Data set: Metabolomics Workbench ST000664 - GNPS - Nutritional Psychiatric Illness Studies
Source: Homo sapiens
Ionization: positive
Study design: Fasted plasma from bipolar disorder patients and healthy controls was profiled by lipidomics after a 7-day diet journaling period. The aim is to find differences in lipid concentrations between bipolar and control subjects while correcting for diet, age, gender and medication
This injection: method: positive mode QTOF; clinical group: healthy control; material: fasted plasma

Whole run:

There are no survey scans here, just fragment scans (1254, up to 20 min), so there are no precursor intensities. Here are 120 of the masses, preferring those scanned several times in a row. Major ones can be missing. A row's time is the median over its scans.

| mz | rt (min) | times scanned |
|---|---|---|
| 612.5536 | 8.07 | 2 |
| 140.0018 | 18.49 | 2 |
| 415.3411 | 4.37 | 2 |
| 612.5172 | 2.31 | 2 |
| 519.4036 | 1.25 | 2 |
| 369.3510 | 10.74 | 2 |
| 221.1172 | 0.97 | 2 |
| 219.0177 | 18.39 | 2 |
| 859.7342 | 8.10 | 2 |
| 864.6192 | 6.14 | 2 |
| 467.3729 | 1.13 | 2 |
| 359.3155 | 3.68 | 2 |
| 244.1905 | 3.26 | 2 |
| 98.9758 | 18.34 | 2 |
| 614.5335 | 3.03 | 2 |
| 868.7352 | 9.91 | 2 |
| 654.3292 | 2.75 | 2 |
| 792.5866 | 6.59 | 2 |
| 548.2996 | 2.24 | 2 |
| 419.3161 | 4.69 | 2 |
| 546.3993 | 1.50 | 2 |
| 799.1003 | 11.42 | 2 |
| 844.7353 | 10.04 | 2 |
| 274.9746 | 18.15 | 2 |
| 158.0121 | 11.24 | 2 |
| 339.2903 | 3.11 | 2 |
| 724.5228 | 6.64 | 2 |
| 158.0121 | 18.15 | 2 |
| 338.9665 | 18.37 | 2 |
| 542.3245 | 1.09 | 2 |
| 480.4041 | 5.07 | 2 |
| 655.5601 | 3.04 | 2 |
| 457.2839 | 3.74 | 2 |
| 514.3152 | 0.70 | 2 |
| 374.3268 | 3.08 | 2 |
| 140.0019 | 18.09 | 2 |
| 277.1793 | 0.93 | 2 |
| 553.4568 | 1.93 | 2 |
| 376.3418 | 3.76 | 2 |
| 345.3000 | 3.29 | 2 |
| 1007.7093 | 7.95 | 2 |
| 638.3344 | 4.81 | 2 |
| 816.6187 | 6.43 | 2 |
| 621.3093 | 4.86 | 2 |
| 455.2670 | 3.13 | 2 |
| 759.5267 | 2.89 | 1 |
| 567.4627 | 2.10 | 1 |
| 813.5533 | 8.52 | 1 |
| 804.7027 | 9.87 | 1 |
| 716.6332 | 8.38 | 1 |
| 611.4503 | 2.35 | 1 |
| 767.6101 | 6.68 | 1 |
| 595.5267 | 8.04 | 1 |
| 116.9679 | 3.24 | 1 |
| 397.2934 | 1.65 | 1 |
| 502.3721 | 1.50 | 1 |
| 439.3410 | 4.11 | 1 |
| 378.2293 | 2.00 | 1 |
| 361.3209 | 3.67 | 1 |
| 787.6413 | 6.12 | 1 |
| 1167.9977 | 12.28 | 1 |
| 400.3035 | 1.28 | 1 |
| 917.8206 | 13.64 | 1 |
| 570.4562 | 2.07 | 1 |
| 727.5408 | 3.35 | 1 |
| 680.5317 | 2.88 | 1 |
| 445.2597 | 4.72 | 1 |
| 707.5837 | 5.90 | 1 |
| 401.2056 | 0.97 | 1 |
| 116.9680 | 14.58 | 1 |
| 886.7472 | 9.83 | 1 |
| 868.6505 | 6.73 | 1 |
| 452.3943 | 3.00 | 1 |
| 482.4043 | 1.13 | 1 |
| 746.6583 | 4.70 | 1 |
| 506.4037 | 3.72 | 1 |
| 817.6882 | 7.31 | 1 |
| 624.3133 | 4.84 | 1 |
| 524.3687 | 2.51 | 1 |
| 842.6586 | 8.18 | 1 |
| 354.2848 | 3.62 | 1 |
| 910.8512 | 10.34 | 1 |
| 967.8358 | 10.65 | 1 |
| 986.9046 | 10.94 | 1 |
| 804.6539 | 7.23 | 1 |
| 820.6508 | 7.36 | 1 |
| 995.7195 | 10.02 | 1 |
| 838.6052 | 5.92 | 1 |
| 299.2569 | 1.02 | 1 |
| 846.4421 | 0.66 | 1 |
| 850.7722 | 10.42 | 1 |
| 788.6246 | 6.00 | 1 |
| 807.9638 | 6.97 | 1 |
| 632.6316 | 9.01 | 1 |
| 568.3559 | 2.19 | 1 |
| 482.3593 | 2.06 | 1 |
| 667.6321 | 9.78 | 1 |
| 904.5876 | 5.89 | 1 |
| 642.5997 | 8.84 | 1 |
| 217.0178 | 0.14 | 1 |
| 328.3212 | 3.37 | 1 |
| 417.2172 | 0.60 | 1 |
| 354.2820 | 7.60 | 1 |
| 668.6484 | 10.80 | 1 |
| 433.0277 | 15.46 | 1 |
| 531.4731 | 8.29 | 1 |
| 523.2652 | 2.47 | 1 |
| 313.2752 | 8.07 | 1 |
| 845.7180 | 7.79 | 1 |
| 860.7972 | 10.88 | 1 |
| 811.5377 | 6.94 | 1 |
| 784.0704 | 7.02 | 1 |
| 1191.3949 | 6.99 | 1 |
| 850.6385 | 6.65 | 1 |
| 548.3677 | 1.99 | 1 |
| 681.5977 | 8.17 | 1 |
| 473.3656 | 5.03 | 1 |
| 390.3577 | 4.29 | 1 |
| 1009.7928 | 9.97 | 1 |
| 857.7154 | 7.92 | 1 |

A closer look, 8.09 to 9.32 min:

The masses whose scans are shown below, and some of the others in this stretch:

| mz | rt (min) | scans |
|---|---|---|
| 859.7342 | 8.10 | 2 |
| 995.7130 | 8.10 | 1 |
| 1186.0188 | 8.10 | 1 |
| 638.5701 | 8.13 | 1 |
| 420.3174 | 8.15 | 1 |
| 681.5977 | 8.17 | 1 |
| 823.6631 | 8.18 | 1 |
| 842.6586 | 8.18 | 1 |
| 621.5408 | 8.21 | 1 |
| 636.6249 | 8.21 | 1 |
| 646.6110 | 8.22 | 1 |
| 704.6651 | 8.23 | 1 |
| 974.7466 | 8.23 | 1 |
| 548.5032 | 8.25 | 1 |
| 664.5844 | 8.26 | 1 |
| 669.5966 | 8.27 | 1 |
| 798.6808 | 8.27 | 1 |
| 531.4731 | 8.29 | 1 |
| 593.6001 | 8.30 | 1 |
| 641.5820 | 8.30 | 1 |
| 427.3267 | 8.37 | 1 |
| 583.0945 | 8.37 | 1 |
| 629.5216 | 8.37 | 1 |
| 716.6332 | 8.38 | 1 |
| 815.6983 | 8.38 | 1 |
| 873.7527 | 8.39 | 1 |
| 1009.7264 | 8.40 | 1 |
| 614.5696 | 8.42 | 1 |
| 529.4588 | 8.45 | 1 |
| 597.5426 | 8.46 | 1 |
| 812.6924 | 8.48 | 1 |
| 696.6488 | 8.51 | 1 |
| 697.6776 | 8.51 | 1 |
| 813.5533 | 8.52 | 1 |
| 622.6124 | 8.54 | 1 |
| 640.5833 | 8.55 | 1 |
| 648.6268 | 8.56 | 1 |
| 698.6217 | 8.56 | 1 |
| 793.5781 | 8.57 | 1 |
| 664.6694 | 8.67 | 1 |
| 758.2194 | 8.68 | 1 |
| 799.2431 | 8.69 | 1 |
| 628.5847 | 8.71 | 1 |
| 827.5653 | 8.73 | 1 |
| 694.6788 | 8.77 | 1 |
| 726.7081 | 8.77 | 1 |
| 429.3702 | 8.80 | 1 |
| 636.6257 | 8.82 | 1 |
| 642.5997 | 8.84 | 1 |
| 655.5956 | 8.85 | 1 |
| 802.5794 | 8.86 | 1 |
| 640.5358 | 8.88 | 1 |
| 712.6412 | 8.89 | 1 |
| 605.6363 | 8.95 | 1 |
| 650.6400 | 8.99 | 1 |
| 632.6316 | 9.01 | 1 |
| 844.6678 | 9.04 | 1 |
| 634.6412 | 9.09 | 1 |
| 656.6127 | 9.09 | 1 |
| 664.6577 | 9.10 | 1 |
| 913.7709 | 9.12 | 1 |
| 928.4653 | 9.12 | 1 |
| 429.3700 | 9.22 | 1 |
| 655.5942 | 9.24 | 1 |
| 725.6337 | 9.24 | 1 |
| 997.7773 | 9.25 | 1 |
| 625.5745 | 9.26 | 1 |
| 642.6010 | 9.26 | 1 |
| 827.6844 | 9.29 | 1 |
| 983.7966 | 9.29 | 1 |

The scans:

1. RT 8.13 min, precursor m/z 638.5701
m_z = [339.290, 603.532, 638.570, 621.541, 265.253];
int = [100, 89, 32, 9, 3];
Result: Lipid: DG 18:1_18:1 (C39H72O5, [M+NH4]+).
Annotated peaks: 339.290 = C21H39O3+ | 603.532 = C39H71O4+ (loss of H2O + NH3) | 638.570 = precursor

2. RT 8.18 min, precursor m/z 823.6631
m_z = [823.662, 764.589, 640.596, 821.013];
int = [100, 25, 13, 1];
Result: [M+Na]+ of SM 41:1;O2, C46H93N2O6P.
Annotated peaks: 764.589 = C43H84NNaO6P+ (loss of C3H9N) | 823.662 = precursor

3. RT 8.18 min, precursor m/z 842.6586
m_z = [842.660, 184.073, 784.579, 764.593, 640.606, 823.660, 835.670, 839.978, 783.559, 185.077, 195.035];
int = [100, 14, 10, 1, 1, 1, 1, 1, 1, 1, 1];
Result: PC 40:2, C48H92NO8P, [M+H]+; phosphatidylcholine by its class-specific fragments. Only the total of carbons and double bonds is known.
Annotated peaks: 184.073 = C5H15NO4P+ | 640.606 = C43H78NO2+ | 764.593 = C45H83NO6P+ | 842.660 = precursor

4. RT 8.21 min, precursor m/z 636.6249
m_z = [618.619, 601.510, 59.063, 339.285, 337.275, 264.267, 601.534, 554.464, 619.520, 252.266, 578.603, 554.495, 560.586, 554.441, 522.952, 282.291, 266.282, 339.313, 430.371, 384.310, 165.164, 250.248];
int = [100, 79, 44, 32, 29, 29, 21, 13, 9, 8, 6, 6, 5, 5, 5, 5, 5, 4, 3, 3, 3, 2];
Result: C41H82NO3+; most likely C41H81NO3 as [M+H]+. No structure assigned.

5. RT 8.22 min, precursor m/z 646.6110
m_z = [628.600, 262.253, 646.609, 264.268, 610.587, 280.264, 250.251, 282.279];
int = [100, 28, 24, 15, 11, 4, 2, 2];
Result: The ion is C42H80NO3+. Likely class: Sphingolipids.
Annotated peaks: 262.253 = C18H32N+ | 264.268 = C18H34N+ | 628.600 = C42H78NO2+ (loss of H2O) | 646.609 = precursor

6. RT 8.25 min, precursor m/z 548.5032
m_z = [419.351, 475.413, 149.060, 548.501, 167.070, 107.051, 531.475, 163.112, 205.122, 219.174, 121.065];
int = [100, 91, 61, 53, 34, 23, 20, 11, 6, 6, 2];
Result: The ion is C35H66NO3+. Likely class: Fatty Acyls.
Annotated peaks: 107.051 = C7H7O+ | 149.060 = C9H9O2+ | 163.112 = C11H15O+ | 167.070 = C9H11O3+ | 205.122 = C13H17O2+ | 219.174 = C15H23O+ | 419.351 = C27H47O3+ (loss of C8H19N) | 475.413 = C31H55O3+ (loss of C4H11N) | 531.475 = C35H63O3+ (loss of NH3) | 548.501 = precursor

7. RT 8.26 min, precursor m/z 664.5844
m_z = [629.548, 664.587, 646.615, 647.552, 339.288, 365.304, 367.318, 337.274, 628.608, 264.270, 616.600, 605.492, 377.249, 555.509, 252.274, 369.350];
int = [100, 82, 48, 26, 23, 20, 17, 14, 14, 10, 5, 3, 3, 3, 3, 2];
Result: The ion is C41H78NO5+. Likely class: Glycerolipids.
Annotated peaks: 264.270 = C18H34N+ | 337.274 = C21H37O3+ | 339.288 = C21H39O3+ | 365.304 = C23H41O3+ | 629.548 = C41H73O4+ (loss of H2O + NH3) | 664.587 = precursor

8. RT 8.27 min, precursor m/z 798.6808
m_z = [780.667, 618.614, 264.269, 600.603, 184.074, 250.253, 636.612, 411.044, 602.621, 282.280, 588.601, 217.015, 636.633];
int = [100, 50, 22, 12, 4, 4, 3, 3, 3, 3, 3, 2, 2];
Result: C47H92NO8+; most likely C47H91NO8 as [M+H]+. No structure assigned. Likely class: Sphingolipids.
Annotated peaks: 264.269 = C18H34N+ | 618.614 = C45H78+• | 780.667 = C47H90NO7+ (loss of H2O)

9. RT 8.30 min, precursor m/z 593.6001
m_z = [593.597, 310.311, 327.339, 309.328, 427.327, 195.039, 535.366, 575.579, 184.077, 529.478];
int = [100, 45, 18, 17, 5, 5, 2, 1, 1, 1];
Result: [M+H]+ of C38H76N2O2; probably CCCCCCCCCCCCCCCCCC(=O)NCCNC(=O)CCCCCCCCCCCCCCCCC or a near isomer. Likely class: Fatty Acyls.
Annotated peaks: 309.328 = C20H41N2+ | 310.311 = C20H40NO+ | 327.339 = C20H43N2O+ | 593.597 = precursor

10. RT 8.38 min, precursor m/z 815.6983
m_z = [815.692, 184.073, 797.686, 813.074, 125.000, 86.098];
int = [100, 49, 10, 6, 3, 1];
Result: sphingomyelin; SM 42:1;O2; C47H95N2O6P; [M+H]+.
Annotated peaks: 125.000 = C2H6O4P+ | 184.073 = C5H15NO4P+ | 797.686 = C47H94N2O5P+ (loss of H2O) | 815.692 = precursor

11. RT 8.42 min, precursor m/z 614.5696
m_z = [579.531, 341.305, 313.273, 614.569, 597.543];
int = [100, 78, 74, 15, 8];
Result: Level 3: DG 16:0_18:0 | C37H72O5 | [M+NH4]+.
Annotated peaks: 313.273 = C19H37O3+ | 341.305 = C21H41O3+ | 597.543 = C37H73O5+ (loss of NH3) | 614.569 = precursor

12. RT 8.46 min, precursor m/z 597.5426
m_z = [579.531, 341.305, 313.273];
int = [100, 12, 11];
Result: Comes out with scan 11, and together they fit one molecule, C37H72O5, as [M+NH4]+ there and [M+H]+ here. That would make the ion C37H73O5+.
Annotated peaks: 313.273 = C19H37O3+ | 341.305 = C21H41O3+ | 579.531 = C37H71O4+ (loss of H2O)

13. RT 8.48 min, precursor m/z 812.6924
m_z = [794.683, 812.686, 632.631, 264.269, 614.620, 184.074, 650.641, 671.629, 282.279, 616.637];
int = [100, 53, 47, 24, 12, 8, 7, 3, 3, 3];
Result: [M+H]+ of C48H93NO8. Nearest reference: HexCer 18:1;O2/24:0; the fit is partial. Belongs to hexosylceramide.
Annotated peaks: 264.269 = C18H34N+ | 282.279 = C18H36NO+ | 616.637 = C42H82NO+ (loss of C6H12O7) | 632.631 = C42H82NO2+ (loss of C6H12O6) | 794.683 = C48H92NO7+ (loss of H2O)

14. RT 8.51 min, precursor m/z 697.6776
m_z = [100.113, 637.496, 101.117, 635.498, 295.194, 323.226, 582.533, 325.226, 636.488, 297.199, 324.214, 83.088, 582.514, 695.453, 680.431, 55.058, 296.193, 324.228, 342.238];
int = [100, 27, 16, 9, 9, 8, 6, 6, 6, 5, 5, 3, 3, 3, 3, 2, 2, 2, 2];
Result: By mass alone: 100.113 C6H14N+. Ranked ion formulas (unconfirmed): C43H89N2O4+ 0.20.

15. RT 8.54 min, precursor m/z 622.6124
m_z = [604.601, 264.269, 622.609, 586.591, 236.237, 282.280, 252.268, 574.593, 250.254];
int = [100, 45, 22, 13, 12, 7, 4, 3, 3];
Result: Fragments are those of a ceramide. Mass fits Cer 18:1;O2/22:0, C40H79NO3, as [M+H]+.
Annotated peaks: 236.237 = C16H30N+ | 252.268 = C17H34N+ | 264.269 = C18H34N+ | 282.280 = C18H36NO+ | 586.591 = C40H76NO+ (loss of 2 H2O) | 604.601 = C40H78NO2+ (loss of H2O) | 622.609 = precursor

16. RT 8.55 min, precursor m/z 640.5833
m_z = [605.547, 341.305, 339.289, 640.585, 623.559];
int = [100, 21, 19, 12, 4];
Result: [M+NH4]+ of DG 18:0_18:1, C39H74O5 (rule-based lipid annotation).
Annotated peaks: 339.289 = C21H39O3+ | 341.305 = C21H41O3+ | 605.547 = C39H73O4+ (loss of H2O + NH3) | 640.585 = precursor

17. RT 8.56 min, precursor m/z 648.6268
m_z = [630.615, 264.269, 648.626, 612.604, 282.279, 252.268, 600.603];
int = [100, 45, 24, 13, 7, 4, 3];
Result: Level 3: Cer 18:1;O2/24:1 | C42H81NO3 | [M+H]+.
Annotated peaks: 252.268 = C17H34N+ | 264.269 = C18H34N+ | 282.279 = C18H36NO+ | 630.615 = C42H80NO2+ (loss of H2O) | 648.626 = precursor

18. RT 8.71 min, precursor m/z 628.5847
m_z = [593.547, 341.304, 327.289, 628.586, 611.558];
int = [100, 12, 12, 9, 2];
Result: C38H78NO5+; most likely C38H74O5 as [M+NH4]+. No structure assigned. Likely class: Glycerolipids.
Annotated peaks: 327.289 = C20H39O3+ | 341.304 = C21H41O3+ | 593.547 = C38H73O4+ (loss of H2O + NH3) | 628.586 = precursor

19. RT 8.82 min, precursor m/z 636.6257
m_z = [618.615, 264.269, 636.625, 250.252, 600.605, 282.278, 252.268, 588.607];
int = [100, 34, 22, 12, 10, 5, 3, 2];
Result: Cer 41:1;O2, C41H81NO3, [M+H]+; ceramide by its class-specific fragments.
Annotated peaks: 250.252 = C17H32N+ | 264.269 = C18H34N+ | 282.278 = C18H36NO+ | 600.605 = C41H78NO+ (loss of 2 H2O) | 636.625 = precursor

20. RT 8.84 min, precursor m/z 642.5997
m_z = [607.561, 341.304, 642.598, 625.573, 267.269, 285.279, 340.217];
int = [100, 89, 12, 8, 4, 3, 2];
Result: Lipid: DG 18:0_18:0 (C39H76O5, [M+NH4]+).
Annotated peaks: 267.269 = C18H35O+ | 341.304 = C21H41O3+ | 625.573 = C39H77O5+ (loss of NH3) | 642.598 = precursor

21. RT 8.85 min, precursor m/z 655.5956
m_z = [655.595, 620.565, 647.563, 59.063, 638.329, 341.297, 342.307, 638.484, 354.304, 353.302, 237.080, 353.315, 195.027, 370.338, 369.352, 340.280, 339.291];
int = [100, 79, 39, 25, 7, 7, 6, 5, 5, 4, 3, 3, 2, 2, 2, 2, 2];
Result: The ion is C39H79N2O5+. Another ion of the same compound would help confirm this.
Annotated peaks: 341.297 = C23H37N2+ | 620.565 = C39H74NO4+ (loss of H2O + NH3) | 655.595 = precursor

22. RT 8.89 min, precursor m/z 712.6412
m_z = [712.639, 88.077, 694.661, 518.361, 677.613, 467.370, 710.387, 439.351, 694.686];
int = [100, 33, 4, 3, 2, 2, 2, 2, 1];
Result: By mass alone: 88.077 C4H10NO+. Ranked ion formulas (unconfirmed): C43H86NO6+ 0.52.

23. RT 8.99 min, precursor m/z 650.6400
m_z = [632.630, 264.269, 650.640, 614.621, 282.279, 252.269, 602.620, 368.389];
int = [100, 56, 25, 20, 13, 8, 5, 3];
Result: Fragments are those of a ceramide. Mass fits Cer 18:1;O2/24:0, C42H83NO3, as [M+H]+.
Annotated peaks: 252.269 = C17H34N+ | 264.269 = C18H34N+ | 282.279 = C18H36NO+ | 602.620 = C41H80NO+ (loss of CH4O2) | 614.621 = C42H80NO+ (loss of 2 H2O) | 650.640 = precursor

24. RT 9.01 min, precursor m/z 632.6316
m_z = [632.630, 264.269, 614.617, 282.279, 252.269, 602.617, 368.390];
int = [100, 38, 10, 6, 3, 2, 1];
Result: Elutes with scan 23, and together they fit one molecule, C42H83NO3, as [M+H]+ there and [M+H-H2O]+ here. The ion is then C42H82NO2+.
Annotated peaks: 252.269 = C17H34N+ | 264.269 = C18H34N+ | 282.279 = C18H36NO+ | 632.630 = precursor

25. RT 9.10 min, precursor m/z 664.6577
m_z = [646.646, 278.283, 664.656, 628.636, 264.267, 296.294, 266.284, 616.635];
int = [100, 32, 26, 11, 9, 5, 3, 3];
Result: C43H86NO3+; most likely C43H85NO3 as [M+H]+. No structure assigned. Likely class: Sphingolipids.
Annotated peaks: 264.267 = C18H34N+ | 278.283 = C19H36N+ | 296.294 = C19H38NO+ | 628.636 = C43H82NO+ (loss of 2 H2O) | 646.646 = C43H84NO2+ (loss of H2O) | 664.656 = precursor

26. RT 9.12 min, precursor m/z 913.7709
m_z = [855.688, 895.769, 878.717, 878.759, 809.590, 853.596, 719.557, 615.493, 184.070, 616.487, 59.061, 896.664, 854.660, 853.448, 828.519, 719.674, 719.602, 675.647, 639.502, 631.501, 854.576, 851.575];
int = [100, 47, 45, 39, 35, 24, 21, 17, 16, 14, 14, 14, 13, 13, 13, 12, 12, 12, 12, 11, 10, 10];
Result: Ion formula probably C57H102NO7+. What was isolated is the M+1 isotope of that ion.

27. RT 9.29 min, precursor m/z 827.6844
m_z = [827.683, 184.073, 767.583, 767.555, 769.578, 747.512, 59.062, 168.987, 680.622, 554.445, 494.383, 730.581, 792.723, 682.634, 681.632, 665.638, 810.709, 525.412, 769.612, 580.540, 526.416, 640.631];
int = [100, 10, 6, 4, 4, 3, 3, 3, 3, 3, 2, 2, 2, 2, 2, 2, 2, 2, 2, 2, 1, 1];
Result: Mass differences fit C6H10O4 to 681.632, C6H10O5 to 665.638.

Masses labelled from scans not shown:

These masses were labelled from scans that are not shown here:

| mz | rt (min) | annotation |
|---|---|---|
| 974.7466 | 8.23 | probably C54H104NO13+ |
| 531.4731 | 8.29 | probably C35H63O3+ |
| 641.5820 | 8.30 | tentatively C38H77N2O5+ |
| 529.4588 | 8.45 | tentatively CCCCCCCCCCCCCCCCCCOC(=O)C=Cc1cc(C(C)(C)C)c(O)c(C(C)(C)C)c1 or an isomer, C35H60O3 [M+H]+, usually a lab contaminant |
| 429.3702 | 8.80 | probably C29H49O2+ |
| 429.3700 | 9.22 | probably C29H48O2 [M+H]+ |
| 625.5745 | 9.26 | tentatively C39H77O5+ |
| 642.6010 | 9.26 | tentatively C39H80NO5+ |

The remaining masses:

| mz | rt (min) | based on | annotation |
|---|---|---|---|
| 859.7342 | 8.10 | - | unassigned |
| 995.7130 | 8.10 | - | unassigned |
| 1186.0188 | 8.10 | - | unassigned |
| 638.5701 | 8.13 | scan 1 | DG 18:1_18:1, C39H72O5 [M+NH4]+ |
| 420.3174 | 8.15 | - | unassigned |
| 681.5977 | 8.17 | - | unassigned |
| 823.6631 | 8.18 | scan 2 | SM 41:1;O2, C46H93N2O6P [M+Na]+ |
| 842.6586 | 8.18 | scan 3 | PC 40:2, C48H92NO8P [M+H]+ |
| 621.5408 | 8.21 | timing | probably [M+H]+ of the molecule that gives 638.5701 (DG 18:1_18:1) |
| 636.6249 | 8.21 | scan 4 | probably C41H81NO3 [M+H]+ |
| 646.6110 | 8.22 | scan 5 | C42H80NO3+ |
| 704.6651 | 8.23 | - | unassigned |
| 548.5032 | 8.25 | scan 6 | C35H66NO3+ |
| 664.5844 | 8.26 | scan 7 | C41H78NO5+ |
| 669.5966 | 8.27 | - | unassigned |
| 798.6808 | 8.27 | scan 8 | probably C47H91NO8 [M+H]+ |
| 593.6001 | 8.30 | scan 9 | likely CCCCCCCCCCCCCCCCCC(=O)NCCNC(=O)CCCCCCCCCCCCCCCCC or an isomer, C38H76N2O2 [M+H]+, usually a lab contaminant |
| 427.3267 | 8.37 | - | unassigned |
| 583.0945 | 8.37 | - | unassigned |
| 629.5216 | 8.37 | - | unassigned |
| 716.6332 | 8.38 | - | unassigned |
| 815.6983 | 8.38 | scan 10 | SM 42:1;O2, C47H95N2O6P [M+H]+ |
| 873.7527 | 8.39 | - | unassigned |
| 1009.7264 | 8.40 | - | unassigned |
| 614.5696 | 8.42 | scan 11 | DG 16:0_18:0, C37H72O5 [M+NH4]+ |
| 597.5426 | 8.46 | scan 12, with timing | probably [M+H]+ of the molecule that gives 614.5696 (DG 16:0_18:0) |
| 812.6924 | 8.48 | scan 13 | tentatively HexCer 18:1;O2/24:0 or an isomer, C48H93NO8 [M+H]+ |
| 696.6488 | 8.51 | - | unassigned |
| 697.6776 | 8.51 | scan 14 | unassigned |
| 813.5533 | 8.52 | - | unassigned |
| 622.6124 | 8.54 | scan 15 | Cer 18:1;O2/22:0, C40H79NO3 [M+H]+ |
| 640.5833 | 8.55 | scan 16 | DG 18:0_18:1, C39H74O5 [M+NH4]+ |
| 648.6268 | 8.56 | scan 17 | Cer 18:1;O2/24:1, C42H81NO3 [M+H]+ |
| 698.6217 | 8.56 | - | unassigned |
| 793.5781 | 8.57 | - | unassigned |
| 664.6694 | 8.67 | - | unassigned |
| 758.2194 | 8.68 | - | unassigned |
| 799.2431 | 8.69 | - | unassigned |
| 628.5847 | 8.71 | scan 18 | probably C38H74O5 [M+NH4]+ |
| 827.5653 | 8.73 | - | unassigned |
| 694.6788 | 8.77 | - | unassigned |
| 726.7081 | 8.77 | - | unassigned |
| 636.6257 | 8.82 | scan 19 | Cer 41:1;O2, C41H81NO3 [M+H]+ |
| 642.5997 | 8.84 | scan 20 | DG 18:0_18:0, C39H76O5 [M+NH4]+ |
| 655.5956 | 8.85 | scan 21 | probably C39H79N2O5+ |
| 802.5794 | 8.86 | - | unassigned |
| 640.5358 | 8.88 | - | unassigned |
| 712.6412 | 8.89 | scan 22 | unassigned |
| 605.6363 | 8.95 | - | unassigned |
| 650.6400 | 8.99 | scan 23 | Cer 18:1;O2/24:0, C42H83NO3 [M+H]+ |
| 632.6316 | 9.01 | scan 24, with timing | probably [M+H-H2O]+ of the molecule that gives 650.6400 (Cer 18:1;O2/24:0) |
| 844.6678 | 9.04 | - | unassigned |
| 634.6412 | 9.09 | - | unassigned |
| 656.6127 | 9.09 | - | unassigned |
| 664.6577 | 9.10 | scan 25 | probably C43H85NO3 [M+H]+ |
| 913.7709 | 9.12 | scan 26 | perhaps an isotope peak of C57H102NO7+ |
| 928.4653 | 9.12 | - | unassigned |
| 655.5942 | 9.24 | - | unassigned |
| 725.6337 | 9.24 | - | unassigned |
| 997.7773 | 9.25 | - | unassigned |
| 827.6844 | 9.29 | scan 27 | unassigned |
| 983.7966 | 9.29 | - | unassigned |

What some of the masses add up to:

- At 8.13 min, 2 masses probably come from one molecule, DG 18:1_18:1 (C39H72O5): 638.5701 [M+NH4]+ and 621.5408 [M+H]+.
- At 8.42 min, 2 masses probably come from one molecule, DG 16:0_18:0 (C37H72O5): 614.5696 [M+NH4]+ and 597.5426 [M+H]+.
- At 8.99 min, 2 masses probably come from one molecule, Cer 18:1;O2/24:0 (C42H83NO3): 650.6400 [M+H]+ and 632.6316 [M+H-H2O]+.